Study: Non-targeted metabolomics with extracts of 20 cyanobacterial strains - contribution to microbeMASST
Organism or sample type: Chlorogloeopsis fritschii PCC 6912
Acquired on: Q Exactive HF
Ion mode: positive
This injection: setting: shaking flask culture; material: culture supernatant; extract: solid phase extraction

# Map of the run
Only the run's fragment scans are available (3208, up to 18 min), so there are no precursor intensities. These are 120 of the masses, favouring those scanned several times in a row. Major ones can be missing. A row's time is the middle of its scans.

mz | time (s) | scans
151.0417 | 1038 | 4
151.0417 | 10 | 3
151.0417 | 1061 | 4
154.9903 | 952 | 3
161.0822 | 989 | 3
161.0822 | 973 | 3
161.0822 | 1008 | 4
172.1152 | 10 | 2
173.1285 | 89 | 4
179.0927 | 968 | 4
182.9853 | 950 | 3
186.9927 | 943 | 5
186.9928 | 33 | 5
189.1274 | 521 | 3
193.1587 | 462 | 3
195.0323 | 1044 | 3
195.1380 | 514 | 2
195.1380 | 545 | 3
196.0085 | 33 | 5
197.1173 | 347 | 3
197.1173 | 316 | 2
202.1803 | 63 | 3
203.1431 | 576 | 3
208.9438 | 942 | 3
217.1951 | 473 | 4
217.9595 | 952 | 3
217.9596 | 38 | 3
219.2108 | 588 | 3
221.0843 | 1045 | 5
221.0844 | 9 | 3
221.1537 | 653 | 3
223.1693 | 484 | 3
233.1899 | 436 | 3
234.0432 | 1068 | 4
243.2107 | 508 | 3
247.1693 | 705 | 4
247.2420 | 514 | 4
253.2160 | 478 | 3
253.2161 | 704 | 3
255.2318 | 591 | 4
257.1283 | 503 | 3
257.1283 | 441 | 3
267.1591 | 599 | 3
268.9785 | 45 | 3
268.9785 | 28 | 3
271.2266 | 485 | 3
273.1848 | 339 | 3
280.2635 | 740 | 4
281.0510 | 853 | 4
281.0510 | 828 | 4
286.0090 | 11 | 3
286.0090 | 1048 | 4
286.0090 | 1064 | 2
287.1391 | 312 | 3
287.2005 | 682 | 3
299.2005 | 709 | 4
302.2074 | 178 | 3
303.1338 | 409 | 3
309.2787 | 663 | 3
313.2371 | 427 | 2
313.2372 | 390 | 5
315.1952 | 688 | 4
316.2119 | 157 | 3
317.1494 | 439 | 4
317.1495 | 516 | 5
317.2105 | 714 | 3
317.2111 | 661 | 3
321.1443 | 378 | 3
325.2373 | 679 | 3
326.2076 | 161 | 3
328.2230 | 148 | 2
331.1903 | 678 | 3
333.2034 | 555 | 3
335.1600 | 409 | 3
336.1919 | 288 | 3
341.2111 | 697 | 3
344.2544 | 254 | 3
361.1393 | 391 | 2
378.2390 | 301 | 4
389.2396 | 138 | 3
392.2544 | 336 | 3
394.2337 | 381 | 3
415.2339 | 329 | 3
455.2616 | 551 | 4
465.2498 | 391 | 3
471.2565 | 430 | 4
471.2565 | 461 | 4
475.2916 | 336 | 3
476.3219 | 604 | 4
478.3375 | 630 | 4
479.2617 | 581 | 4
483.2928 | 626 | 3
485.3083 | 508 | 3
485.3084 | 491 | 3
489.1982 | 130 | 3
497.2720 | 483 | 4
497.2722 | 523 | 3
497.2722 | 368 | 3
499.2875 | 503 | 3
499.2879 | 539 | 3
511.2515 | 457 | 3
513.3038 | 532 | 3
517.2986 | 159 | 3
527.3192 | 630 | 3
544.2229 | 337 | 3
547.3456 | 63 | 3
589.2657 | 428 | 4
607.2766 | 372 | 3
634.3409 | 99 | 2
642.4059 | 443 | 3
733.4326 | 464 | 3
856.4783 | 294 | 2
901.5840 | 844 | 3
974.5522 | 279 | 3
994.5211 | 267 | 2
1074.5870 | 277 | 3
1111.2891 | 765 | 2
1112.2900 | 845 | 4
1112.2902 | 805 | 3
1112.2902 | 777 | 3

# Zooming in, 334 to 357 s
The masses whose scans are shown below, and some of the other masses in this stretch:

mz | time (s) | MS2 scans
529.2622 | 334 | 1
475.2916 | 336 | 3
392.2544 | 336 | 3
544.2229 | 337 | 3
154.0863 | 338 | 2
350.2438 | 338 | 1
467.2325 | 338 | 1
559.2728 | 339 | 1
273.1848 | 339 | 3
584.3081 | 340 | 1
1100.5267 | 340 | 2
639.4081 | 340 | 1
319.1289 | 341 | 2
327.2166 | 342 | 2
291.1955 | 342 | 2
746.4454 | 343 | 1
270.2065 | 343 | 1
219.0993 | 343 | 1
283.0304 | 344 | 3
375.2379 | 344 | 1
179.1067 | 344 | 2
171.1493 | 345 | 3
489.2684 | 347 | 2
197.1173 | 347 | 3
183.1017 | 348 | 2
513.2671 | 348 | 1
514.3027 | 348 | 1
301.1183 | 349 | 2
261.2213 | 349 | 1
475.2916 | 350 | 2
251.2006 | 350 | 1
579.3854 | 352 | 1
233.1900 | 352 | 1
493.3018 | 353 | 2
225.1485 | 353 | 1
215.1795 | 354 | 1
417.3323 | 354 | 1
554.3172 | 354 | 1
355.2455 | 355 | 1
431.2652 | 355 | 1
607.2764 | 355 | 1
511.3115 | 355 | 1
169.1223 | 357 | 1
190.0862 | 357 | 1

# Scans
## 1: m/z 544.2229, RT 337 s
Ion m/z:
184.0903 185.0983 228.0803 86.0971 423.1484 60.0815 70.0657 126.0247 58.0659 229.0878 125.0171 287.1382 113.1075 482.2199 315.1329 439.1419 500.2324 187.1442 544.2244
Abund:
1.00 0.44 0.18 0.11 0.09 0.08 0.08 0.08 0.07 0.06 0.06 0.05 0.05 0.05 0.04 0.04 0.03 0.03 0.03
Low-mass fragments fit 86.0971 C5H12N+, 70.0657 C4H8N+. No confident formula. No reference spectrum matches.

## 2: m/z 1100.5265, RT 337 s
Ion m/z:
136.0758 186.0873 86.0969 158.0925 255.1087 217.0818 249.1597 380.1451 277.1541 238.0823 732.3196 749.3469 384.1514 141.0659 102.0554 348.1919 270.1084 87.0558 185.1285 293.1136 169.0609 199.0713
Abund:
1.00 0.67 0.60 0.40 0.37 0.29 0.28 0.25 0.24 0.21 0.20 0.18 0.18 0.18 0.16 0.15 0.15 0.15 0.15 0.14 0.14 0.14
Low-mass fragments fit 169.0609 C7H9N2O3+, 158.0925 C6H12N3O2+, 141.0659 C6H9N2O2+, 136.0758 C8H10NO+, 102.0554 C4H8NO2+, 87.0558 C3H7N2O+, 86.0969 C5H12N+. Possible markers: 136.0758 (tyrosine immonium), 86.0969 (leucine or isoleucine immonium). No confident formula. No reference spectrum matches.

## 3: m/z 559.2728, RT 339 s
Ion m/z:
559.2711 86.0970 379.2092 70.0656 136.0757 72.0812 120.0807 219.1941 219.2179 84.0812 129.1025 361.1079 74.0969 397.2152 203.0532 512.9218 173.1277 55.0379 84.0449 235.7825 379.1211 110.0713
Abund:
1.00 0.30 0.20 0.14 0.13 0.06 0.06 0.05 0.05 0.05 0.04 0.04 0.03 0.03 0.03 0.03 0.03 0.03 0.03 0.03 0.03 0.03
Low-mass fragments fit 136.0757 C8H10NO+, 129.1025 C6H13N2O+, 120.0807 C8H10N+, 110.0713 C5H8N3+, 86.0970 C5H12N+, 84.0812 C5H10N+, 84.0449 C4H6NO+, 74.0969 C4H12N+, 72.0812 C4H10N+, 70.0656 C4H8N+. Possible markers: 136.0757 (tyrosine immonium), 120.0807 (phenylalanine immonium), 86.0970 (leucine or isoleucine immonium). No confident formula. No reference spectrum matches.

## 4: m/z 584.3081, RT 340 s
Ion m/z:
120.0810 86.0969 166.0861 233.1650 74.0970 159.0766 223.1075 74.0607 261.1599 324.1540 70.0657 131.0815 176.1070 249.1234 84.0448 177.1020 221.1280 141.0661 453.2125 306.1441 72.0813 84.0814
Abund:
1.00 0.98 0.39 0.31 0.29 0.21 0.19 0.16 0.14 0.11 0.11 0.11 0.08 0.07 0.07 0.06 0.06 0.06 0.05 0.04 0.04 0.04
Ion formula probably C30H42N5O7+. Estimated probability 0.56.
Candidates for C30H41N5O7 [M+H]+, with the chance of each:
- CCC(C)C(N)C(=O)NC(Cc1ccccc1)C(=O)NC(C(=O)NCC(=O)NC(Cc1ccccc1)C(=O)O)C(C)O (in silico), p=0.11
- not listed, p=0.89
Fragment ions:
- m/z 70.0657 C4H8N+
- m/z 74.0607 C3H8NO+
- m/z 74.0970 C4H12N+
- m/z 84.0448 C4H6NO+
- m/z 86.0969 C5H12N+
- m/z 120.0810 C8H10N+
- m/z 131.0815 C5H11N2O2+
- m/z 141.0661 C6H9N2O2+
- m/z 159.0766 C6H11N2O3+
- m/z 166.0861 C9H12NO2+
- m/z 176.1070 C11H14NO+
- m/z 177.1020 C10H13N2O+
- m/z 223.1075 C11H15N2O3+
- m/z 233.1650 C14H21N2O+
- m/z 249.1234 C13H17N2O3+
- m/z 261.1599 C15H21N2O2+

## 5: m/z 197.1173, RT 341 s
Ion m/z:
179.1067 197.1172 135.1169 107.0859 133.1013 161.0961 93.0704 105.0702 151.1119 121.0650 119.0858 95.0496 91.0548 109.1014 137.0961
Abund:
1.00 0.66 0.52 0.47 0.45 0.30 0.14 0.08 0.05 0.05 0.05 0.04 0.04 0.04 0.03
[M+H]+ of Loliolide (C11H16O3); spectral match. CC1(C)CC(O)CC2(C)OC(=O)C=C12.
Fragment ions:
- m/z 91.0548 C7H7+
- m/z 93.0704 C7H9+
- m/z 95.0496 C6H7O+
- m/z 105.0702 C8H9+
- m/z 107.0859 C8H11+
- m/z 109.1014 C8H13+
- m/z 119.0858 C9H11+
- m/z 121.0650 C8H9O+
- m/z 133.1013 C10H13+
- m/z 135.1169 C10H15+
- m/z 137.0961 C9H13O+
- m/z 151.1119 C10H15O+
- m/z 161.0961 C11H13O+
- m/z 179.1067 C11H15O2+
- m/z 197.1172 C11H17O3+ (precursor)

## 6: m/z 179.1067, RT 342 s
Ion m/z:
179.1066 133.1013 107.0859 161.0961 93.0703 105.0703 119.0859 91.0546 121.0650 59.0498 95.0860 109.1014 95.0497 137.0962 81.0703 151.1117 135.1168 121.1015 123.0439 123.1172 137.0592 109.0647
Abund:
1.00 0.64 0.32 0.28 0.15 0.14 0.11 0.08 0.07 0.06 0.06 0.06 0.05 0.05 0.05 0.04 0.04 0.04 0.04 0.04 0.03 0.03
Appears at about the same time as scan 5, and together they fit one molecule, C11H16O3, as [M+H]+ there and [M+H-H2O]+ here. That would make the ion C11H15O2+.
Fragment ions:
- m/z 59.0498 C3H7O+
- m/z 81.0703 C6H9+
- m/z 91.0546 C7H7+
- m/z 93.0703 C7H9+
- m/z 95.0497 C6H7O+
- m/z 95.0860 C7H11+
- m/z 105.0703 C8H9+
- m/z 107.0859 C8H11+
- m/z 109.0647 C7H9O+
- m/z 109.1014 C8H13+
- m/z 119.0859 C9H11+
- m/z 121.0650 C8H9O+
- m/z 121.1015 C9H13+
- m/z 123.0439 C7H7O2+
- m/z 123.1172 C9H15+
- m/z 133.1013 C10H13+
- m/z 135.1168 C10H15+
- m/z 137.0592 C8H9O2+
- m/z 137.0962 C9H13O+
- m/z 151.1117 C10H15O+
- m/z 161.0961 C11H13O+
- m/z 179.1066 C11H15O2+ (precursor)

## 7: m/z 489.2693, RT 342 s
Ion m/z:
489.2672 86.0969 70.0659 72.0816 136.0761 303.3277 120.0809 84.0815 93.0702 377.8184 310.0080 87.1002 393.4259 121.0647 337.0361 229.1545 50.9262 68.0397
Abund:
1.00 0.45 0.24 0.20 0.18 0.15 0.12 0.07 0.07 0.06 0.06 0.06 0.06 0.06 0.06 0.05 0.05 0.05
Low-mass fragments fit 136.0761 C8H10NO+, 121.0647 C8H9O+, 120.0809 C8H10N+, 93.0702 C7H9+, 86.0969 C5H12N+, 84.0815 C5H10N+. Possible markers: 136.0761 (tyrosine immonium), 120.0809 (phenylalanine immonium), 86.0969 (leucine or isoleucine immonium). No confident formula. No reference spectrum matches.

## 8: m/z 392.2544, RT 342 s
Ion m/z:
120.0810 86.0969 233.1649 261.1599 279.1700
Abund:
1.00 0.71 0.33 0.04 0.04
[M+H]+ of C21H33N3O4; a weak lead is Phe-Leu-Ile, CCC(C)C(NC(=O)C(CC(C)C)NC(=O)C(N)Cc1ccccc1)C(=O)O or something close to it. Estimated probability 0.52.
Fragment ions:
- m/z 86.0969 C5H12N+
- m/z 120.0810 C8H10N+
- m/z 233.1649 C14H21N2O+

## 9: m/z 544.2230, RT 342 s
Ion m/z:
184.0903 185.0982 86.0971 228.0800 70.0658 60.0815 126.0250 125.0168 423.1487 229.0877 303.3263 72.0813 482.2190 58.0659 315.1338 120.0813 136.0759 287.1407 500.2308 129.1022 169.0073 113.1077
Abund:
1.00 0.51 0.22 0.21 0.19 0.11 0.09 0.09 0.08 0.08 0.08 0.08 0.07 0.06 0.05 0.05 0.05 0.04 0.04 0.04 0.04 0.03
Low-mass fragments fit 86.0971 C5H12N+, 72.0813 C4H10N+. Possible markers: 86.0971 (leucine or isoleucine immonium). No confident formula. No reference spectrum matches.

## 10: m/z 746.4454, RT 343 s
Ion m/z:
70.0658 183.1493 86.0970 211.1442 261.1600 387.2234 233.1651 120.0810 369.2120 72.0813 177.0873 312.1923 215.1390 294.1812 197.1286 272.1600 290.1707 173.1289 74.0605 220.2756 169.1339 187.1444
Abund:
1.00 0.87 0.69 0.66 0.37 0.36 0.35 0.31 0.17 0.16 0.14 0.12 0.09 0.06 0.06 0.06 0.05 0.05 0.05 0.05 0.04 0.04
Low-mass fragments fit 173.1289 C8H17N2O2+, 120.0810 C8H10N+, 86.0970 C5H12N+, 74.0605 C3H8NO+, 72.0813 C4H10N+, 70.0658 C4H8N+. Possible markers: 120.0810 (phenylalanine immonium), 86.0970 (leucine or isoleucine immonium), 70.0658 (proline immonium). No confident formula. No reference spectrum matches.

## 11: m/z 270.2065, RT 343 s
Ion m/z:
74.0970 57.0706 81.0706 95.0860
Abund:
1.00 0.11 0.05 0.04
Ion formula C15H28NO3+; adduct and structure open. Estimated probability 0.99.
Fragment ions:
- m/z 57.0706 C4H9+
- m/z 74.0970 C4H12N+
- m/z 81.0706 C6H9+

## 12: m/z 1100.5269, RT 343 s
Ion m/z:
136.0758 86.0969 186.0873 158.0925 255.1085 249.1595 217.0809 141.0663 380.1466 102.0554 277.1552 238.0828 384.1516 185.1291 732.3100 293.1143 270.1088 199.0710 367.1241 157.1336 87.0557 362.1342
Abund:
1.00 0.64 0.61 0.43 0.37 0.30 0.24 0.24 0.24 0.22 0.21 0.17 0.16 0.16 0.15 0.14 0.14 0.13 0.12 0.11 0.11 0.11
Low-mass fragments fit 158.0925 C6H12N3O2+, 157.1336 C8H17N2O+, 141.0663 C6H9N2O2+, 136.0758 C8H10NO+, 102.0554 C4H8NO2+, 87.0557 C3H7N2O+, 86.0969 C5H12N+. Possible markers: 136.0758 (tyrosine immonium), 86.0969 (leucine or isoleucine immonium). No confident formula. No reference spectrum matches.

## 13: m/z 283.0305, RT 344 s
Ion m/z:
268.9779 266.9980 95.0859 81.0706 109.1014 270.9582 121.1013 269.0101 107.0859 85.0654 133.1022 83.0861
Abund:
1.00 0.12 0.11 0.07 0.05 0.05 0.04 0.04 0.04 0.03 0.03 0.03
Likely inorganic or metal-containing ion. A better scan would help confirm this. Estimated probability 0.78.

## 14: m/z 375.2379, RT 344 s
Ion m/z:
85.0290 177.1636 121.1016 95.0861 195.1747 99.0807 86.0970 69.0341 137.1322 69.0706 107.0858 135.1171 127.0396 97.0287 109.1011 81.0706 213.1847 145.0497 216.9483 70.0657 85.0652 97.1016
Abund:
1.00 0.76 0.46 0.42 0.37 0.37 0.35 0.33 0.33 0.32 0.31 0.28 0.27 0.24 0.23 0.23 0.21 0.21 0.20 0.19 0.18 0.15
Losses from the precursor: C6H10O5 to 213.1847, C6H12O6 to 195.1747. Low-mass fragments fit 145.0497 C6H9O4+, 135.1171 C10H15+, 127.0396 C6H7O3+, 121.1016 C9H13+, 109.1011 C8H13+, 107.0858 C8H11+, 99.0807 C6H11O+, 97.1016 C7H13+, 97.0287 C5H5O2+, 95.0861 C7H11+, 86.0970 C5H12N+, 85.0652 C5H9O+, 85.0290 C4H5O2+, 70.0657 C4H8N+, 69.0341 C4H5O+. Possible markers: 86.0970 (leucine or isoleucine immonium), 70.0657 (proline immonium). No confident formula. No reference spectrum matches.

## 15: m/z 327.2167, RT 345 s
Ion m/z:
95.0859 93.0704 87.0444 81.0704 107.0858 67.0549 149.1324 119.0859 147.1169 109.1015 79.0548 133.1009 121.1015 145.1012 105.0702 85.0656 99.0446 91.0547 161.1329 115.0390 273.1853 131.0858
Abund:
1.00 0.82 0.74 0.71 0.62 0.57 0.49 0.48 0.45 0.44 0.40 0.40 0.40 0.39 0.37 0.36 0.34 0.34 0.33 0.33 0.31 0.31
Losses from the precursor: 3 H2O to 273.1853. Low-mass fragments fit 161.1329 C12H17+, 149.1324 C11H17+, 147.1169 C11H15+, 121.1015 C9H13+, 119.0859 C9H11+, 115.0390 C5H7O3+, 109.1015 C8H13+, 107.0858 C8H11+, 105.0702 C8H9+, 99.0446 C5H7O2+, 95.0859 C7H11+, 93.0704 C7H9+, 91.0547 C7H7+, 87.0444 C4H7O2+, 81.0704 C6H9+, 79.0548 C6H7+. Possible markers: 91.0547 (benzyl or tropylium). No confident formula. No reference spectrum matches.

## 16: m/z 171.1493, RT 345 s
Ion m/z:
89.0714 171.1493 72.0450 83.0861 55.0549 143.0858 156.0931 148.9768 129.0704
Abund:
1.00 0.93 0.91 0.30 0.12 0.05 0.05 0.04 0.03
Likely formula C9H18N2O ([M+H]+, ion C9H19N2O+). Estimated probability 0.90.
Candidates for C9H18N2O [M+H]+, with the chance of each:
- 3-Cyclohexyl-1,1-dimethylurea, CN(C)C(=O)NC1CCCCC1, p=0.28
- not listed, p=0.72
Fragment ions:
- m/z 55.0549 C4H7+
- m/z 72.0450 C3H6NO+
- m/z 83.0861 C6H11+
- m/z 89.0714 C3H9N2O+
- m/z 171.1493 C9H19N2O+ (precursor)

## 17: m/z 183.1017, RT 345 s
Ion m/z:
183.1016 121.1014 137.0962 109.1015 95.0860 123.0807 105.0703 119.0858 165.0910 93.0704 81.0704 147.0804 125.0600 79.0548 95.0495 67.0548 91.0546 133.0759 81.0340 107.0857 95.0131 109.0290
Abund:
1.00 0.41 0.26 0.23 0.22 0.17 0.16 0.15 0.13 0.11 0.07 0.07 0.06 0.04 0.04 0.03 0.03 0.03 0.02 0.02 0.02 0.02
Ion formula C10H15O3+; adduct and structure open. Estimated probability 1.00.
Fragment ions:
- m/z 67.0548 C5H7+
- m/z 79.0548 C6H7+
- m/z 81.0340 C5H5O+
- m/z 81.0704 C6H9+
- m/z 91.0546 C7H7+
- m/z 93.0704 C7H9+
- m/z 95.0131 C5H3O2+
- m/z 95.0495 C6H7O+
- m/z 95.0860 C7H11+
- m/z 105.0703 C8H9+
- m/z 107.0857 C8H11+
- m/z 109.0290 C6H5O2+
- m/z 109.1015 C8H13+
- m/z 119.0858 C9H11+
- m/z 121.1014 C9H13+
- m/z 123.0807 C8H11O+
- m/z 125.0600 C7H9O2+
- m/z 137.0962 C9H13O+
- m/z 147.0804 C10H11O+
- m/z 165.0910 C10H13O2+
- m/z 183.1016 C10H15O3+ (precursor)

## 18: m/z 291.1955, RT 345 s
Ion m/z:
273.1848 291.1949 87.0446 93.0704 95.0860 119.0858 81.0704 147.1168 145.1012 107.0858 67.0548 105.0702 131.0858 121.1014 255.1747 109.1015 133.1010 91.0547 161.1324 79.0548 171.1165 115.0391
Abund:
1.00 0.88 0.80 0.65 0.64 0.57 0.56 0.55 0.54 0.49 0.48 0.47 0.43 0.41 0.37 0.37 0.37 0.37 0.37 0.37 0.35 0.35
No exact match. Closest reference: FA 18:2;O3 ([M+H-2H2O]+ 293.2111), shifted by -2.0157 (-H2). Ion formula C18H27O3+. The formula is firmer than the structure.
Fragment ions:
- m/z 67.0548 C5H7+
- m/z 79.0548 C6H7+
- m/z 81.0704 C6H9+
- m/z 91.0547 C7H7+
- m/z 93.0704 C7H9+
- m/z 95.0860 C7H11+
- m/z 105.0702 C8H9+
- m/z 107.0858 C8H11+
- m/z 109.1015 C8H13+
- m/z 119.0858 C9H11+
- m/z 121.1014 C9H13+
- m/z 131.0858 C10H11+
- m/z 133.1010 C10H13+
- m/z 145.1012 C11H13+
- m/z 147.1168 C11H15+
- m/z 161.1324 C12H17+
- m/z 171.1165 C13H15+
- m/z 255.1747 C18H23O+
- m/z 273.1848 C18H25O2+
- m/z 291.1949 C18H27O3+ (precursor)

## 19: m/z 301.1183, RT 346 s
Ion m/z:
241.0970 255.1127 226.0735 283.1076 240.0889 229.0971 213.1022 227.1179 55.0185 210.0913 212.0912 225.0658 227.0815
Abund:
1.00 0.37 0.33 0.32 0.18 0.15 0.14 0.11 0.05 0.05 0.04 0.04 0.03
Likely formula C16H16N2O4 ([M+H]+, ion C16H17N2O4+). Estimated probability 0.91.
Candidates for C16H16N2O4 [M+H]+, with the chance of each:
- C=CC1=C(C)C(=CC2=NC(=O)C(CCC(=O)O)=C2C)NC1=O, p=0.14
- not listed, p=0.86
Fragment ions:
- m/z 55.0185 C3H3O+
- m/z 210.0913 C14H12NO+
- m/z 213.1022 C13H13N2O+
- m/z 226.0735 C13H10N2O2+•
- m/z 227.1179 C14H15N2O+
- m/z 229.0971 C13H13N2O2+
- m/z 241.0970 C14H13N2O2+
- m/z 255.1127 C15H15N2O2+
- m/z 283.1076 C16H15N2O3+

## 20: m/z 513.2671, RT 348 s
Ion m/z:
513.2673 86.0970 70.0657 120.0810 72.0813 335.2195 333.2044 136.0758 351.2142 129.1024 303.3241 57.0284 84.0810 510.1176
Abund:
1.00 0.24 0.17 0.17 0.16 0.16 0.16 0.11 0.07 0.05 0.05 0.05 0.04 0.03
Losses from the precursor: C6H10O5 to 351.2142, C6H12O6 to 333.2044. Low-mass fragments fit 136.0758 C8H10NO+, 129.1024 C6H13N2O+, 120.0810 C8H10N+, 86.0970 C5H12N+, 84.0810 C5H10N+, 72.0813 C4H10N+, 70.0657 C4H8N+. Possible markers: 136.0758 (tyrosine immonium), 120.0810 (phenylalanine immonium), 86.0970 (leucine or isoleucine immonium). Formula candidates: C22H37N6O8+ 0.12. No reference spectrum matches.

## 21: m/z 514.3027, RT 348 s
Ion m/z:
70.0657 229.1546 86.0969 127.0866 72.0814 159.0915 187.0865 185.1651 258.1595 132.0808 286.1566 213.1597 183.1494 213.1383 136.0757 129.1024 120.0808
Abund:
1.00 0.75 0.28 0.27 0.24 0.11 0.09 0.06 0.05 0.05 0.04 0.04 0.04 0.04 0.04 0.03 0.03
Likely formula C27H39N5O5 ([M+H]+, ion C27H40N5O5+). Estimated probability 0.98.
Fragment ions:
- m/z 70.0657 C4H8N+
- m/z 72.0814 C4H10N+
- m/z 86.0969 C5H12N+
- m/z 127.0866 C6H11N2O+
- m/z 132.0808 C9H10N+
- m/z 159.0915 C10H11N2+
- m/z 185.1651 C10H21N2O+
- m/z 187.0865 C11H11N2O+
- m/z 213.1597 C11H21N2O2+
- m/z 229.1546 C11H21N2O3+
- m/z 286.1566 C16H20N3O2+

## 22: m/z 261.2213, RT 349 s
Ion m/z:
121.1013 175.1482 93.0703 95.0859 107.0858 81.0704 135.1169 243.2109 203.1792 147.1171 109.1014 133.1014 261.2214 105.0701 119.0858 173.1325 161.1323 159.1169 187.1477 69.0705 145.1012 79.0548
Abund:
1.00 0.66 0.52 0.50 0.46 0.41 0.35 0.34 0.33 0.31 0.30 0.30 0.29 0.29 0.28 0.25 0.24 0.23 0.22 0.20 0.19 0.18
Level 4: C18H29O+.
Fragment ions:
- m/z 69.0705 C5H9+
- m/z 79.0548 C6H7+
- m/z 81.0704 C6H9+
- m/z 93.0703 C7H9+
- m/z 95.0859 C7H11+
- m/z 105.0701 C8H9+
- m/z 107.0858 C8H11+
- m/z 109.1014 C8H13+
- m/z 119.0858 C9H11+
- m/z 121.1013 C9H13+
- m/z 133.1014 C10H13+
- m/z 135.1169 C10H15+
- m/z 145.1012 C11H13+
- m/z 147.1171 C11H15+
- m/z 159.1169 C12H15+
- m/z 161.1323 C12H17+
- m/z 173.1325 C13H17+
- m/z 175.1482 C13H19+
- m/z 187.1477 C14H19+
- m/z 203.1792 C15H23+
- m/z 243.2109 C18H27+
- m/z 261.2214 C18H29O+ (precursor)

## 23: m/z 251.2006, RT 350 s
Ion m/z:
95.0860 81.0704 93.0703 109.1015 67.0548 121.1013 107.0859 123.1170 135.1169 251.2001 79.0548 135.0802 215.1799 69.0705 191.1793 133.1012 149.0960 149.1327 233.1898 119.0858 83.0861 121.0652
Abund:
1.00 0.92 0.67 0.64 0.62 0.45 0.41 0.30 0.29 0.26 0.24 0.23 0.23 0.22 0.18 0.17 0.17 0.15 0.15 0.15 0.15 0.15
Ion formula C16H27O2+; adduct and structure open. Estimated probability 1.00.
Fragment ions:
- m/z 67.0548 C5H7+
- m/z 69.0705 C5H9+
- m/z 79.0548 C6H7+
- m/z 81.0704 C6H9+
- m/z 83.0861 C6H11+
- m/z 93.0703 C7H9+
- m/z 95.0860 C7H11+
- m/z 107.0859 C8H11+
- m/z 109.1015 C8H13+
- m/z 119.0858 C9H11+
- m/z 121.0652 C8H9O+
- m/z 121.1013 C9H13+
- m/z 123.1170 C9H15+
- m/z 133.1012 C10H13+
- m/z 135.0802 C9H11O+
- m/z 135.1169 C10H15+
- m/z 149.0960 C10H13O+
- m/z 149.1327 C11H17+
- m/z 191.1793 C14H23+
- m/z 215.1799 C16H23+
- m/z 233.1898 C16H25O+
- m/z 251.2001 C16H27O2+ (precursor)

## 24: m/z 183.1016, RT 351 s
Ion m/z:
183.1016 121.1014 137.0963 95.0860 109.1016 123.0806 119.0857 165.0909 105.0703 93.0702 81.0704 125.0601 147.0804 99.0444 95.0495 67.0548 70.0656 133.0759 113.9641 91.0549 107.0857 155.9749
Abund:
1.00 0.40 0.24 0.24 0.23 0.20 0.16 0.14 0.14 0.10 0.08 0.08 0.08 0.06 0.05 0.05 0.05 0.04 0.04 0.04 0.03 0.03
Losses from the precursor: CH2O2 to 137.0963, C2H4O2 to 123.0806, CH2O2 + H2O to 119.0857, C2H2O3 to 109.1016. Low-mass fragments fit 137.0963 C9H13O+, 125.0601 C7H9O2+, 123.0806 C8H11O+, 121.1014 C9H13+, 119.0857 C9H11+, 109.1016 C8H13+, 107.0857 C8H11+, 105.0703 C8H9+, 99.0444 C5H7O2+, 95.0860 C7H11+, 95.0495 C6H7O+, 93.0702 C7H9+, 91.0549 C7H7+, 81.0704 C6H9+, 67.0548 C5H7+. No confident formula. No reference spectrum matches.

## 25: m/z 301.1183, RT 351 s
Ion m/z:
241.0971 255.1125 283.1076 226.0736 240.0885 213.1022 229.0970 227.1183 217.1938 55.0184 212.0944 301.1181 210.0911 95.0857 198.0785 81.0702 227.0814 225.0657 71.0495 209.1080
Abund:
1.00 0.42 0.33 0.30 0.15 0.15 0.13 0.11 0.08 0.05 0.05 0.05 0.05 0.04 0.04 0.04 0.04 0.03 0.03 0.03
Likely formula C16H16N2O4 ([M+H]+, ion C16H17N2O4+). Estimated probability 0.89.
Candidates for C16H16N2O4 [M+H]+, with the chance of each:
- C=CC1=C(C)C(=CC2=NC(=O)C(CCC(=O)O)=C2C)NC1=O, p=0.14
- not listed, p=0.86
Fragment ions:
- m/z 55.0184 C3H3O+
- m/z 95.0857 C7H11+
- m/z 210.0911 C14H12NO+
- m/z 213.1022 C13H13N2O+
- m/z 226.0736 C13H10N2O2+•
- m/z 227.1183 C14H15N2O+
- m/z 229.0970 C13H13N2O2+
- m/z 241.0971 C14H13N2O2+
- m/z 255.1125 C15H15N2O2+
- m/z 283.1076 C16H15N2O3+
- m/z 301.1181 C16H17N2O4+ (precursor)

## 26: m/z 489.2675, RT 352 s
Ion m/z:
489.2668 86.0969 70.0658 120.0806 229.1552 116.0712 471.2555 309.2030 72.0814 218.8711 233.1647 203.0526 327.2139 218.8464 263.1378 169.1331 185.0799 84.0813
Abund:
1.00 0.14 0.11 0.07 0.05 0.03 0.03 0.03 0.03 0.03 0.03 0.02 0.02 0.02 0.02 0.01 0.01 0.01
Low-mass fragments fit 116.0712 C5H10NO2+, 86.0969 C5H12N+, 84.0813 C5H10N+, 72.0814 C4H10N+, 70.0658 C4H8N+. Possible markers: 86.0969 (leucine or isoleucine immonium), 70.0658 (proline immonium). No confident formula. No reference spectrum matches.

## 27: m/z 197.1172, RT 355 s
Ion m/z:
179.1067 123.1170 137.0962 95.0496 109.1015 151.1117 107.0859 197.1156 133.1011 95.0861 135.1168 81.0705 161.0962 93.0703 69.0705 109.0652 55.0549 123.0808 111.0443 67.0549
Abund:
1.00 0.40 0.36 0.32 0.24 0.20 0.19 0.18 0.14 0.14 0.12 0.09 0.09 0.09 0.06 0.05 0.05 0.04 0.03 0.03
[M+H]+ of C11H16O3; best candidate, uncertain: Loliolide, CC1(C)CC(O)CC2(C)OC(=O)C=C12. Estimated probability 0.66. Likely class: Benzofurans.
Candidates for C11H16O3 [M+H]+, with the chance of each:
- Loliolide, CC1(C)CC(O)CC2(C)OC(=O)C=C12, p=0.66
- not listed, p=0.34
Fragment ions:
- m/z 55.0549 C4H7+
- m/z 69.0705 C5H9+
- m/z 81.0705 C6H9+
- m/z 93.0703 C7H9+
- m/z 95.0496 C6H7O+
- m/z 95.0861 C7H11+
- m/z 107.0859 C8H11+
- m/z 109.0652 C7H9O+
- m/z 109.1015 C8H13+
- m/z 123.0808 C8H11O+
- m/z 123.1170 C9H15+
- m/z 133.1011 C10H13+
- m/z 135.1168 C10H15+
- m/z 137.0962 C9H13O+
- m/z 151.1117 C10H15O+
- m/z 161.0962 C11H13O+
- m/z 179.1067 C11H15O2+
- m/z 197.1156 C11H17O3+ (precursor)

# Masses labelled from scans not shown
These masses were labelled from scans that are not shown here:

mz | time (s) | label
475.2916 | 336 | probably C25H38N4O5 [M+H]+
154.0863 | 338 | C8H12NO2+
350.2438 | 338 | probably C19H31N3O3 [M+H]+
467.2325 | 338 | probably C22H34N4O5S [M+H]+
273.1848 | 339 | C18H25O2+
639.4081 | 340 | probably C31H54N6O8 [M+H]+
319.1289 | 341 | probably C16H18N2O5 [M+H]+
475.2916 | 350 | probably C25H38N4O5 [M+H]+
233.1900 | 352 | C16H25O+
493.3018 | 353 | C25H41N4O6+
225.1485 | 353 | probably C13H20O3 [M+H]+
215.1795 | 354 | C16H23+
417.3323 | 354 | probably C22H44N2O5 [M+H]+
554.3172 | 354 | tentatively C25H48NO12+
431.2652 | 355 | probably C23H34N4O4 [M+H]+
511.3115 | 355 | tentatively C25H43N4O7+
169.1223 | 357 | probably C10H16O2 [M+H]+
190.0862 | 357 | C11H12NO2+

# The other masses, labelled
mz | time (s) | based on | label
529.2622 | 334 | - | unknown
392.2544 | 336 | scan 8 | tentatively Phe-Leu-Ile or an isomer, C21H33N3O4 [M+H]+
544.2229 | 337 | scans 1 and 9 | unknown
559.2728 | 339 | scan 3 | unknown
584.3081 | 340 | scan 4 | tentatively C30H42N5O7+
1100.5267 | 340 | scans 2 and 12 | unknown
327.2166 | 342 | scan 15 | unknown
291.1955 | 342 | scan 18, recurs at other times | C18H27O3+ (perhaps background, or a peak's tail)
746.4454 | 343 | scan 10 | unknown
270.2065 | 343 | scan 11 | C15H28NO3+
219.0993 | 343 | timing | probably [M+Na]+ of the molecule that gives 197.1173 (putatively Loliolide)
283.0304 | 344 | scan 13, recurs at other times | probably an inorganic or metal-containing ion (perhaps background, or a peak's tail)
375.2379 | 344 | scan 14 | unknown
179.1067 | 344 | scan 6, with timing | probably [M+H-H2O]+ of the molecule that gives 197.1173 (putatively Loliolide)
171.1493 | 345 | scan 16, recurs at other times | probably C9H18N2O [M+H]+ (perhaps background, or a peak's tail)
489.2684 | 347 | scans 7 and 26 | unknown
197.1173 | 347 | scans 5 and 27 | putatively Loliolide, C11H16O3 [M+H]+
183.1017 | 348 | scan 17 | C10H15O3+
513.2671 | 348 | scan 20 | unknown
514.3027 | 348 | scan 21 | probably C27H39N5O5 [M+H]+
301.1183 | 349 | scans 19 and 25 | probably C16H16N2O4 [M+H]+
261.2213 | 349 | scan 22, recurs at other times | C18H29O+ (perhaps background, or a peak's tail)
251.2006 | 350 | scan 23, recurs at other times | C16H27O2+ (perhaps background, or a peak's tail)
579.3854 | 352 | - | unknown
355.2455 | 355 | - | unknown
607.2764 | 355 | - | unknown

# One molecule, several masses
- At 347 s, 3 masses probably come from one molecule, putatively Loliolide (C11H16O3): 197.1173 [M+H]+, 219.0993 [M+Na]+ and 179.1067 [M+H-H2O]+.